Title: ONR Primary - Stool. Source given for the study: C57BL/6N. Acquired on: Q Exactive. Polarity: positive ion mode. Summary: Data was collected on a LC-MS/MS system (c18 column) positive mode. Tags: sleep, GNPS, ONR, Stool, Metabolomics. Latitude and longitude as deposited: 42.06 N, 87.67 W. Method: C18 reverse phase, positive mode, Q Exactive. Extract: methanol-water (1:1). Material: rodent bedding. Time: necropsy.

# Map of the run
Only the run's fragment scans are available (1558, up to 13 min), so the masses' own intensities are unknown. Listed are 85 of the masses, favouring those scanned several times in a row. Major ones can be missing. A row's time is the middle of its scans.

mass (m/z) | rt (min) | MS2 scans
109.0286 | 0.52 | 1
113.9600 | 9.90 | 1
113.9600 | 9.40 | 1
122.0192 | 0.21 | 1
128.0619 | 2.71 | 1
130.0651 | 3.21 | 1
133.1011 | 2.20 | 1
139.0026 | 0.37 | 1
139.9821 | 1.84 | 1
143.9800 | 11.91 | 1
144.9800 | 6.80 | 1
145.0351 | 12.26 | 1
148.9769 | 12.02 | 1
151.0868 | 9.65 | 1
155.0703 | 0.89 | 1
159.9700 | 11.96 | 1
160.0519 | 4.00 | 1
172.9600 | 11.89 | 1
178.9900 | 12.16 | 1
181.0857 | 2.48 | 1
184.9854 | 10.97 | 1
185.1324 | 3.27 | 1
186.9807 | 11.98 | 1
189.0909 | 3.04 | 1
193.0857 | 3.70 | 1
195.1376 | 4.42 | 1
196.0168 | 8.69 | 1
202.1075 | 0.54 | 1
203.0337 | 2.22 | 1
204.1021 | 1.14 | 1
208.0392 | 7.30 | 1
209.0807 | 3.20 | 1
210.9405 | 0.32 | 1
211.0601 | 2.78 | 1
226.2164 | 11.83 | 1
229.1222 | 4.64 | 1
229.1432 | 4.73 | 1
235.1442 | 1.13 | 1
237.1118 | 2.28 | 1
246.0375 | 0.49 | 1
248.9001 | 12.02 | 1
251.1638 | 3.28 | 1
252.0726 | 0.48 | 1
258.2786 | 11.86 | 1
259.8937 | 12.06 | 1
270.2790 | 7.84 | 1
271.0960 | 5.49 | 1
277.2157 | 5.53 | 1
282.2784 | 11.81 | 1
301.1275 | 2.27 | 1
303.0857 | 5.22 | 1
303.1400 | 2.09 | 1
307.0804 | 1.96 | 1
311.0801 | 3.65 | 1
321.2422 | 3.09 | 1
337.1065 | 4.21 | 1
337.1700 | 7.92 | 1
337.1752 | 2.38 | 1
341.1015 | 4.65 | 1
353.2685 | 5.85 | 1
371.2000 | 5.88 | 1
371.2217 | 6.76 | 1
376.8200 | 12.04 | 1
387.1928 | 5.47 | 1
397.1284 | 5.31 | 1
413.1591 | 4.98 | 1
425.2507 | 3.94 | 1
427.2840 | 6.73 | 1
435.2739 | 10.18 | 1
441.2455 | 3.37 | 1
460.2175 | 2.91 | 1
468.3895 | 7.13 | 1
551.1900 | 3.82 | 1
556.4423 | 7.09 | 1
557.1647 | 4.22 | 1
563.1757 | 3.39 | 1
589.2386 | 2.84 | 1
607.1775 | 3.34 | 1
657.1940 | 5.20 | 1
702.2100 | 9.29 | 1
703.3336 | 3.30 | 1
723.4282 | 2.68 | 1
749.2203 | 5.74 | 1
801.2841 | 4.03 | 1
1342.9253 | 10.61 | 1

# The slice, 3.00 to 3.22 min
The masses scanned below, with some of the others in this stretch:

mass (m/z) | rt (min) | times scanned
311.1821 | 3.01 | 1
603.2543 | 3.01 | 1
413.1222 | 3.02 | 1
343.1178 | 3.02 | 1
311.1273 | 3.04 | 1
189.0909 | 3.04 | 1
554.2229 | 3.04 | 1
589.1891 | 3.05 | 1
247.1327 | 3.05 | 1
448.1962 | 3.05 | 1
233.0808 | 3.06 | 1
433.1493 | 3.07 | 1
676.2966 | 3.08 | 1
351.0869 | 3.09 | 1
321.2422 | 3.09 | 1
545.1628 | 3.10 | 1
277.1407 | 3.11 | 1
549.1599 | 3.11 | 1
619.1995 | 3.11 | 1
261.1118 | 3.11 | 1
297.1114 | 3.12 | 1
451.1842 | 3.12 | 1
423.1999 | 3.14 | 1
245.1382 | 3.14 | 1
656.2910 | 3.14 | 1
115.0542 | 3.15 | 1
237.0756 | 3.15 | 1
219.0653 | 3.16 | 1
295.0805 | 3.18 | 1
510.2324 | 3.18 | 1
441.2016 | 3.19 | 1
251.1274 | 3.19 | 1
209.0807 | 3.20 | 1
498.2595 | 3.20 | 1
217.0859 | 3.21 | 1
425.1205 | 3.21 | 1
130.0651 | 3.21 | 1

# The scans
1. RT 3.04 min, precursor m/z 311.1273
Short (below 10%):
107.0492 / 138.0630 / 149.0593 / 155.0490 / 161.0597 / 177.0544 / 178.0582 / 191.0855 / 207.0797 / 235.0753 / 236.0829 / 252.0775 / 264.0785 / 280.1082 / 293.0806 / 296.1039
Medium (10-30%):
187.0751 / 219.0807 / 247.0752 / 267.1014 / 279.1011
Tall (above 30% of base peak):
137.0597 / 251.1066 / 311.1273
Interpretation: The ion is C19H19O4+.
Assigned peaks:
  311.1273 = precursor
  279.1011 = C18H15O3+ loss of CH4O
  267.1014 = C17H15O3+ loss of C2H4O
  251.1066 = C17H15O2+ loss of C2H4O2
  247.0752 = C17H11O2+
  235.0753 = C16H11O2+ loss of C3H8O2
  219.0807 = C16H11O+ loss of C3H8O3
  207.0797 = C15H11O+
  191.0855 = C15H11+
  187.0751 = C12H11O2+
  177.0544 = C10H9O3+
  161.0597 = C10H9O2+
  149.0593 = C9H9O2+
  137.0597 = C8H9O2+

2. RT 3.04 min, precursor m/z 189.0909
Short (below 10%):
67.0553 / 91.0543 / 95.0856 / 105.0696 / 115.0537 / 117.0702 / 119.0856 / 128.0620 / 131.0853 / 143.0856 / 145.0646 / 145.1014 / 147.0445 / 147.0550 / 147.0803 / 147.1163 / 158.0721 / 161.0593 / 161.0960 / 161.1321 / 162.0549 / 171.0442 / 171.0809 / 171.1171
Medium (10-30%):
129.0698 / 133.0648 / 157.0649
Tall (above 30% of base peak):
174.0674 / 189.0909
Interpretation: The ion is C12H13O2+.
Assigned peaks:
  189.0909 = precursor
  174.0674 = C11H10O2+•
  161.0960 = C11H13O+ loss of CO
  161.0593 = C10H9O2+ loss of C2H4
  158.0721 = C11H10O+•
  157.0649 = C11H9O+ loss of CH4O
  147.0803 = C10H11O+ loss of C2H2O
  147.0445 = C9H7O2+ loss of C3H6
  145.0646 = C10H9O+ loss of C2H4O
  143.0856 = C11H11+ loss of CH2O2
  133.0648 = C9H9O+ loss of C3H4O
  131.0853 = C10H11+ loss of C2H2O2
  129.0698 = C10H9+ loss of C2H4O2
  119.0856 = C9H11+ loss of C3H2O2
  117.0702 = C9H9+ loss of C3H4O2
  105.0696 = C8H9+ loss of C4H4O2
  91.0543 = C7H7+ loss of C5H6O2

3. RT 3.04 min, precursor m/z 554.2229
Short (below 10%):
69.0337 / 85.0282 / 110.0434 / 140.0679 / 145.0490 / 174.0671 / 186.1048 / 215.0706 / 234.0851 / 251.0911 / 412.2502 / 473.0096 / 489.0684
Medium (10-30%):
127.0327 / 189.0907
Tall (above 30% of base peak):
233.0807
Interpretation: Likely formula C26H32O12 ([M+NH4]+, ion C26H36NO12+). Likely class: Lignan glycosides.
Assigned peaks:
  251.0911 = C13H15O5+
  233.0807 = C13H13O4+
  215.0706 = C13H11O3+
  189.0907 = C12H13O2+

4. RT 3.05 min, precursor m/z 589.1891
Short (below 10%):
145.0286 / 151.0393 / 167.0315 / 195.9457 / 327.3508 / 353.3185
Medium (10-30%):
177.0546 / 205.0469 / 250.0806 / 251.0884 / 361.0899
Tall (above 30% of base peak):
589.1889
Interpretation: Likely formula C27H34O13 ([M+Na]+, ion C27H34NaO13+).
Assigned peaks:
  589.1889 = precursor
  361.0899 = C16H18NaO8+
  251.0884 = C11H16NaO5+
  250.0806 = C11H15NaO5+•
  205.0469 = C9H10NaO4+
  177.0546 = C10H9O3+
  167.0315 = C6H8NaO4+
  151.0393 = C8H7O3+
  145.0286 = C9H5O2+
Structure candidates for C27H34O13 [M+Na]+, most likely first:
  COc1cc(C=CC(=O)OCC2OC(Oc3c(OC)cc(CC(O)CO)cc3OC)C(O)C(O)C2O)ccc1O (in silico), p=14%
  something else, p=86%

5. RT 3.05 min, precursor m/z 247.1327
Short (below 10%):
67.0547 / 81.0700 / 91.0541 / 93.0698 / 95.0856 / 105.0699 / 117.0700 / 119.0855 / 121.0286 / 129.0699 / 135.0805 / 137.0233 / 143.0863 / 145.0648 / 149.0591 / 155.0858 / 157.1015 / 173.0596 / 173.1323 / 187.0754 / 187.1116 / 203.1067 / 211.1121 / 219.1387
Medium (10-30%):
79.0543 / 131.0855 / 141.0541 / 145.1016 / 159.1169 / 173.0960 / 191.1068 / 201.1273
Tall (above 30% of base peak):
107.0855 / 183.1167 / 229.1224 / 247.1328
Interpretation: The ion is C15H19O3+. Likely class: Prenol lipids.
Assigned peaks:
  247.1328 = precursor
  229.1224 = C15H17O2+ loss of H2O
  219.1387 = C14H19O2+ loss of CO
  211.1121 = C15H15O+ loss of 2 H2O
  203.1067 = C13H15O2+ loss of C2H4O
  201.1273 = C14H17O+ loss of CH2O2
  191.1068 = C12H15O2+ loss of C3H4O
  187.1116 = C13H15O+ loss of C2H4O2
  187.0754 = C12H11O2+ loss of C3H8O
  183.1167 = C14H15+ loss of CH2O2 + H2O
  173.1323 = C13H17+ loss of C2H2O3
  173.0960 = C12H13O+ loss of C3H6O2
  173.0596 = C11H9O2+ loss of C4H10O
  159.1169 = C12H15+ loss of C3H4O3
  157.1015 = C12H13+ loss of C3H6O3
  155.0858 = C12H11+ loss of C3H8O3
  149.0591 = C9H9O2+ loss of C6H10O
  145.1016 = C11H13+
  145.0648 = C10H9O+
  143.0863 = C11H11+
  141.0541 = C7H9O3+
  137.0233 = C7H5O3+
  135.0805 = C9H11O+
  131.0855 = C10H11+
  129.0699 = C10H9+
  121.0286 = C7H5O2+
  119.0855 = C9H11+
  117.0700 = C9H9+
  107.0855 = C8H11+
  105.0699 = C8H9+
  95.0856 = C7H11+
  93.0698 = C7H9+
  91.0541 = C7H7+
  81.0700 = C6H9+
  79.0543 = C6H7+
  67.0547 = C5H7+

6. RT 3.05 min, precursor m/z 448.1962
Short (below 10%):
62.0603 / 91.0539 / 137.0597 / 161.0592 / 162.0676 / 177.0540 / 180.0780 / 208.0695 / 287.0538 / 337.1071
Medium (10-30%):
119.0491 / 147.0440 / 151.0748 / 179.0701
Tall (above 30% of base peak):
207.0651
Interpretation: The ion is C23H30NO8+.
Assigned peaks:
  207.0651 = C11H11O4+
  179.0701 = C10H11O3+
  151.0748 = C9H11O2+
  147.0440 = C9H7O2+
  137.0597 = C8H9O2+
  119.0491 = C8H7O+
  91.0539 = C7H7+

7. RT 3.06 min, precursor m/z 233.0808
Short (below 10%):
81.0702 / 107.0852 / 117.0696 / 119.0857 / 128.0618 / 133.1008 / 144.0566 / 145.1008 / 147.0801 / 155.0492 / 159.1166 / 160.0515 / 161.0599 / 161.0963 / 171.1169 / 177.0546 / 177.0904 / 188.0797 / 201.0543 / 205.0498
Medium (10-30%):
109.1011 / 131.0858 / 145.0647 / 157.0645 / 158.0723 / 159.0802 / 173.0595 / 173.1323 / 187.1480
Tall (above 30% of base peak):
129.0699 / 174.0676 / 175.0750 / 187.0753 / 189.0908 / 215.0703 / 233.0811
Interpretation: The ion is C13H13O4+.
Assigned peaks:
  233.0811 = precursor
  215.0703 = C13H11O3+ loss of H2O
  205.0498 = C11H9O4+ loss of C2H4
  201.0543 = C12H9O3+ loss of CH4O
  189.0908 = C12H13O2+ loss of CO2
  187.0753 = C12H11O2+ loss of CH2O2
  177.0904 = C11H13O2+ loss of C2O2
  175.0750 = C11H11O2+ loss of C2H2O2
  174.0676 = C11H10O2+•
  173.0595 = C11H9O2+ loss of C2H4O2
  161.0963 = C11H13O+ loss of C2O3
  159.0802 = C11H11O+ loss of C2H2O3
  158.0723 = C11H10O+•
  157.0645 = C11H9O+ loss of C2H4O3
  155.0492 = C11H7O+ loss of C2H6O3
  145.0647 = C10H9O+ loss of C3H4O3
  133.1008 = C10H13+ loss of C3O4
  131.0858 = C10H11+
  129.0699 = C10H9+
  119.0857 = C9H11+
  117.0696 = C9H9+

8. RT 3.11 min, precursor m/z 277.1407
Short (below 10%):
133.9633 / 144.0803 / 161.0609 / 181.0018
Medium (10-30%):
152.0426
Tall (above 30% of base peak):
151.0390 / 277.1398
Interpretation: Ion formula probably C14H22NaO4+. This ion alone may not settle the call.

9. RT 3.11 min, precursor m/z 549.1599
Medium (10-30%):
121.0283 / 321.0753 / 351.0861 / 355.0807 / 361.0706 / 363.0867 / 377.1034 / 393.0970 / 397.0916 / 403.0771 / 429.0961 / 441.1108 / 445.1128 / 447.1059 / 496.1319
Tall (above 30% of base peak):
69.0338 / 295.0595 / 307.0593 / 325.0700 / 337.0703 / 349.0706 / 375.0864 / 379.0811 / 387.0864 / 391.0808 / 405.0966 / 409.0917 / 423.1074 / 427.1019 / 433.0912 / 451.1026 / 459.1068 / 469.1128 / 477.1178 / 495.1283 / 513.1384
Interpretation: Level 3: related to the [M+H]+ ion of Isoviolanthin, CC1OC(c2c(O)c(C3OC(CO)C(O)C(O)C3O)c3oc(-c4ccc(O)cc4)cc(=O)c3c2O)C(O)C(O)C1O, with -CH2O (-30.0106 Da). Likely C26H28O13, observed as [M+H]+. The scaffold is a hypothesis.
Assigned peaks:
  513.1384 = C26H25O11+ loss of 2 H2O
  495.1283 = C26H23O10+ loss of 3 H2O
  477.1178 = C26H21O9+
  469.1128 = C24H21O10+
  459.1068 = C26H19O8+
  451.1026 = C24H19O9+
  447.1059 = C25H19O8+
  445.1128 = C22H21O10+
  433.0912 = C24H17O8+
  429.0961 = C25H17O7+
  427.1019 = C22H19O9+
  423.1074 = C23H19O8+
  405.0966 = C23H17O7+
  397.0916 = C21H17O8+
  387.0864 = C23H15O6+
  355.0807 = C19H15O7+
  351.0861 = C20H15O6+
  337.0703 = C19H13O6+
  325.0700 = C18H13O6+
  321.0753 = C19H13O5+
  307.0593 = C18H11O5+
  295.0595 = C17H11O5+
  121.0283 = C7H5O2+
  69.0338 = C4H5O+

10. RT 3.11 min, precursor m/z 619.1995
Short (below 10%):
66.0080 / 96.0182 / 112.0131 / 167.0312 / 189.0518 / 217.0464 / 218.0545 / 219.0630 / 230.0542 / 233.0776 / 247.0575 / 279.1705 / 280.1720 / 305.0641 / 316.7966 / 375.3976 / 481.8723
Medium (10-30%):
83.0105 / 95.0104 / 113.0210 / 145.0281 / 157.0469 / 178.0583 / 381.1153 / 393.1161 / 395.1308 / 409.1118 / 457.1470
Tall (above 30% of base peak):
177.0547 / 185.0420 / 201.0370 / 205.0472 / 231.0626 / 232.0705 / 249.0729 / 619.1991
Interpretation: Likely formula C28H36O14 ([M+Na]+, ion C28H36NaO14+).
Assigned peaks:
  619.1991 = precursor
  457.1470 = C22H26NaO9+
  395.1308 = C17H24NaO9+
  393.1161 = C17H22NaO9+
  381.1153 = C16H22NaO9+
  249.0729 = C11H14NaO5+
  233.0776 = C11H14NaO4+
  232.0705 = C11H13NaO4+•
  231.0626 = C11H12NaO4+
  205.0472 = C9H10NaO4+
  201.0370 = C6H10NaO6+
  185.0420 = C6H10NaO5+
  177.0547 = C10H9O3+
  157.0469 = C5H10NaO4+
  145.0281 = C9H5O2+
  113.0210 = C3H6NaO3+
  95.0104 = C3H4NaO2+
  83.0105 = C2H4NaO2+

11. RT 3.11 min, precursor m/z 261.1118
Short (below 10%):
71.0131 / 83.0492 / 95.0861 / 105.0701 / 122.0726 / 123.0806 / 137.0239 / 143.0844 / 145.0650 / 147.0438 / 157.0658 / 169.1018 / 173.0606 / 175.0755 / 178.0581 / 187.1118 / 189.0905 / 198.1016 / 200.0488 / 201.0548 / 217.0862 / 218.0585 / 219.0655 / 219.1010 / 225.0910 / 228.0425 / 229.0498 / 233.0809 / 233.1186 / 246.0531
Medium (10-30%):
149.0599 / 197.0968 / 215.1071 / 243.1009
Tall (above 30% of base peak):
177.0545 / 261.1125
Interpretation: The ion is C15H17O4+.
Assigned peaks:
  261.1125 = precursor
  243.1009 = C15H15O3+ loss of H2O
  233.0809 = C13H13O4+ loss of C2H4
  219.1010 = C13H15O3+ loss of C2H2O
  217.0862 = C13H13O3+ loss of C2H4O
  215.1071 = C14H15O2+ loss of CH2O2
  201.0548 = C12H9O3+ loss of C3H8O
  197.0968 = C14H13O+ loss of CH2O2 + H2O
  187.1118 = C13H15O+ loss of C2H2O3
  177.0545 = C10H9O3+ loss of C5H8O
  175.0755 = C11H11O2+ loss of C4H6O2
  169.1018 = C13H13+ loss of C2H4O4
  149.0599 = C9H9O2+
  145.0650 = C10H9O+

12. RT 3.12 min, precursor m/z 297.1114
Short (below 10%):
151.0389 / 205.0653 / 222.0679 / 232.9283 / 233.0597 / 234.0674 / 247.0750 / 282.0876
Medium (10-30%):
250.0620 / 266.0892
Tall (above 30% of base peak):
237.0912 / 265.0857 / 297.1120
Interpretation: The ion is C18H17O4+.
Assigned peaks:
  297.1120 = precursor
  265.0857 = C17H13O3+ loss of CH4O
  250.0620 = C16H10O3+•
  237.0912 = C16H13O2+ loss of C2H4O2
  233.0597 = C16H9O2+

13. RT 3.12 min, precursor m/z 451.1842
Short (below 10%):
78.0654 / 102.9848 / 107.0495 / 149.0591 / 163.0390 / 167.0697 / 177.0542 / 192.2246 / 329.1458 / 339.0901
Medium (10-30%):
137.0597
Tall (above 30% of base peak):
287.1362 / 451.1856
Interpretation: Low-mass fragments fit 137.0597 C8H9O2+, 107.0495 C7H7O+.

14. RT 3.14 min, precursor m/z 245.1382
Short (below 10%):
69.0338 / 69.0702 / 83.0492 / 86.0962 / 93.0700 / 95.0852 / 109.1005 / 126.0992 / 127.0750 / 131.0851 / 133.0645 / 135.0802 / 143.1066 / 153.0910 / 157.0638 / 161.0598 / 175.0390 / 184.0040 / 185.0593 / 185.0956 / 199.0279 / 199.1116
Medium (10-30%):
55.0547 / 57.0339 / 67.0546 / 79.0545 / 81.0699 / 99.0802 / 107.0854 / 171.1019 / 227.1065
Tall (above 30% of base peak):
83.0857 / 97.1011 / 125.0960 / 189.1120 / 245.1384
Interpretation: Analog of Diethyl 2-methyl-3-oxosuccinate (CCOC(=O)C(=O)C(C)C(=O)OCC); mass difference +42.0470, +C3H6. So [M+H]+ of C12H20O5. Treat the relationship as a lead only.
Assigned peaks:
  245.1384 = precursor
  189.1120 = C9H17O4+ loss of C3H4O
  171.1019 = C9H15O3+ loss of C3H6O2
  153.0910 = C9H13O2+ loss of C3H8O3
  135.0802 = C9H11O+
  125.0960 = C8H13O+
  109.1005 = C8H13+
  107.0854 = C8H11+
  99.0802 = C6H11O+
  97.1011 = C7H13+
  93.0700 = C7H9+
  83.0857 = C6H11+
  81.0699 = C6H9+
  79.0545 = C6H7+
  69.0702 = C5H9+
  69.0338 = C4H5O+
  67.0546 = C5H7+
  57.0339 = C3H5O+
  55.0547 = C4H7+

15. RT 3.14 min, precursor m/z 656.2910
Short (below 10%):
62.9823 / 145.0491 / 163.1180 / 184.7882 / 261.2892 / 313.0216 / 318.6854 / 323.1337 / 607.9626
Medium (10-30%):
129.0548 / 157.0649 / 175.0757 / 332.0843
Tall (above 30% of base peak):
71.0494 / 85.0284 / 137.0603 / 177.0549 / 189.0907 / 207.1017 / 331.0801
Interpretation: Likely formula C31H42O14 ([M+NH4]+, ion C31H46NO14+).
Assigned peaks:
  331.0801 = C17H15O7+
  323.1337 = C13H23O9+
  207.1017 = C12H15O3+
  189.0907 = C12H13O2+
  177.0549 = C10H9O3+
  175.0757 = C11H11O2+
  157.0649 = C11H9O+
  145.0491 = C6H9O4+
  137.0603 = C8H9O2+
  129.0548 = C6H9O3+
  85.0284 = C4H5O2+
  71.0494 = C4H7O+

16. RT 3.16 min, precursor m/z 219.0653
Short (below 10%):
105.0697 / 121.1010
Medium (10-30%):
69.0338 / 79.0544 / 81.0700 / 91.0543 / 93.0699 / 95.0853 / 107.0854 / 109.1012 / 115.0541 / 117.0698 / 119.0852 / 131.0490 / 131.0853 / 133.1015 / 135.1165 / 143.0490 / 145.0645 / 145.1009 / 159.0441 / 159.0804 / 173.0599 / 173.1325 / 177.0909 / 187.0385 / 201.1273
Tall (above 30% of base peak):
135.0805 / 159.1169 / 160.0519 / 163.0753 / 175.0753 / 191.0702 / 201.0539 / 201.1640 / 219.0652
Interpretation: The ion is C12H11O4+.
Assigned peaks:
  219.0652 = precursor
  201.0539 = C12H9O3+ loss of H2O
  191.0702 = C11H11O3+ loss of CO
  187.0385 = C11H7O3+ loss of CH4O
  175.0753 = C11H11O2+ loss of CO2
  173.0599 = C11H9O2+ loss of CH2O2
  163.0753 = C10H11O2+ loss of C2O2
  160.0519 = C10H8O2+•
  159.0441 = C10H7O2+ loss of C2H4O2
  145.0645 = C10H9O+ loss of C2H2O3
  143.0490 = C10H7O+ loss of C2H4O3
  135.0805 = C9H11O+ loss of C3O3
  131.0853 = C10H11+ loss of C2O4
  131.0490 = C9H7O+ loss of C3H4O3
  119.0852 = C9H11+ loss of C3O4
  117.0698 = C9H9+
  115.0541 = C9H7+
  105.0697 = C8H9+
  91.0543 = C7H7+
  79.0544 = C6H7+
  69.0338 = C4H5O+

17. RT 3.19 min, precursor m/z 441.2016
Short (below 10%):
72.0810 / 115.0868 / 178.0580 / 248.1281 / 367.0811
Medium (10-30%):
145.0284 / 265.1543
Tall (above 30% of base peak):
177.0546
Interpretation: Neutral formula C24H28N2O6 ([M+H]+); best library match Diferuloyl putrescine, SMILES COc1cc(C=CC(=O)NCCCCNC(=O)C=Cc2ccc(O)c(OC)c2)ccc1O. Compound class: Benzenoids > Phenols.
Assigned peaks:
  265.1543 = C14H21N2O3+ (piece *NCCCCNC(=O)C=Cc1ccc(O)c(OC)c1)
  248.1281 = C14H18NO3+ (piece *CCCCNC(=O)C=Cc1ccc(O)c(OC)c1)
  177.0546 = C10H9O3+ feruloyl acylium
  145.0284 = C9H5O2+
  115.0868 = C5H11N2O+

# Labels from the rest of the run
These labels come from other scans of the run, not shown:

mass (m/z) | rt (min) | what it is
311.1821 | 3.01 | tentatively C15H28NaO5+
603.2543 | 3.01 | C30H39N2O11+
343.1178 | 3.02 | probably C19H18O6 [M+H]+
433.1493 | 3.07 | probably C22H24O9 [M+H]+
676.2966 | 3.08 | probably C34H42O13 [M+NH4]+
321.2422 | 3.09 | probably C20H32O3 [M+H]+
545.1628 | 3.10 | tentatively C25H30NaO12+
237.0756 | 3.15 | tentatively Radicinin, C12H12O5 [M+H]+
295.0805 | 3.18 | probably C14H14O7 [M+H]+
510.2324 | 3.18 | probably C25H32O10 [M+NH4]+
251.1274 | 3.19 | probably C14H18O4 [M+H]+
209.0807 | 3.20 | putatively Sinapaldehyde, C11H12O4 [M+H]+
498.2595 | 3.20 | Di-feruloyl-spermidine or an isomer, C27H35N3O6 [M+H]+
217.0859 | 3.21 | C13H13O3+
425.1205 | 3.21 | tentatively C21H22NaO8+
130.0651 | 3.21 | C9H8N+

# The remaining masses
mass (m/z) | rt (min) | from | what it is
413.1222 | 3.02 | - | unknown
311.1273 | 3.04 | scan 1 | C19H19O4+
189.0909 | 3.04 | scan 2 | C12H13O2+
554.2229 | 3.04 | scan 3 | probably C26H32O12 [M+NH4]+
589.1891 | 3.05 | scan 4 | probably C27H34O13 [M+Na]+
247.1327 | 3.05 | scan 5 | C15H19O3+
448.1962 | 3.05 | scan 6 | C23H30NO8+
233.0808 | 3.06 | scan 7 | C13H13O4+
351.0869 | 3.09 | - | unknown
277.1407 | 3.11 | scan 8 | tentatively C14H22NaO4+
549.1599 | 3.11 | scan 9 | probably C26H28O13 [M+H]+
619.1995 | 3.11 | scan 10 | probably C28H36O14 [M+Na]+
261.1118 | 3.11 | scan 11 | C15H17O4+
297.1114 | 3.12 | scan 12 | C18H17O4+
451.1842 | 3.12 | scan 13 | unknown
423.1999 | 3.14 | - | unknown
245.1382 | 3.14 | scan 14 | probably C12H20O5 [M+H]+
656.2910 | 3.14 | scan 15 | probably C31H42O14 [M+NH4]+
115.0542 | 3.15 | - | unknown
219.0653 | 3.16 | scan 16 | C12H11O4+
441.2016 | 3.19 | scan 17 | putatively Diferuloyl putrescine, C24H28N2O6 [M+H]+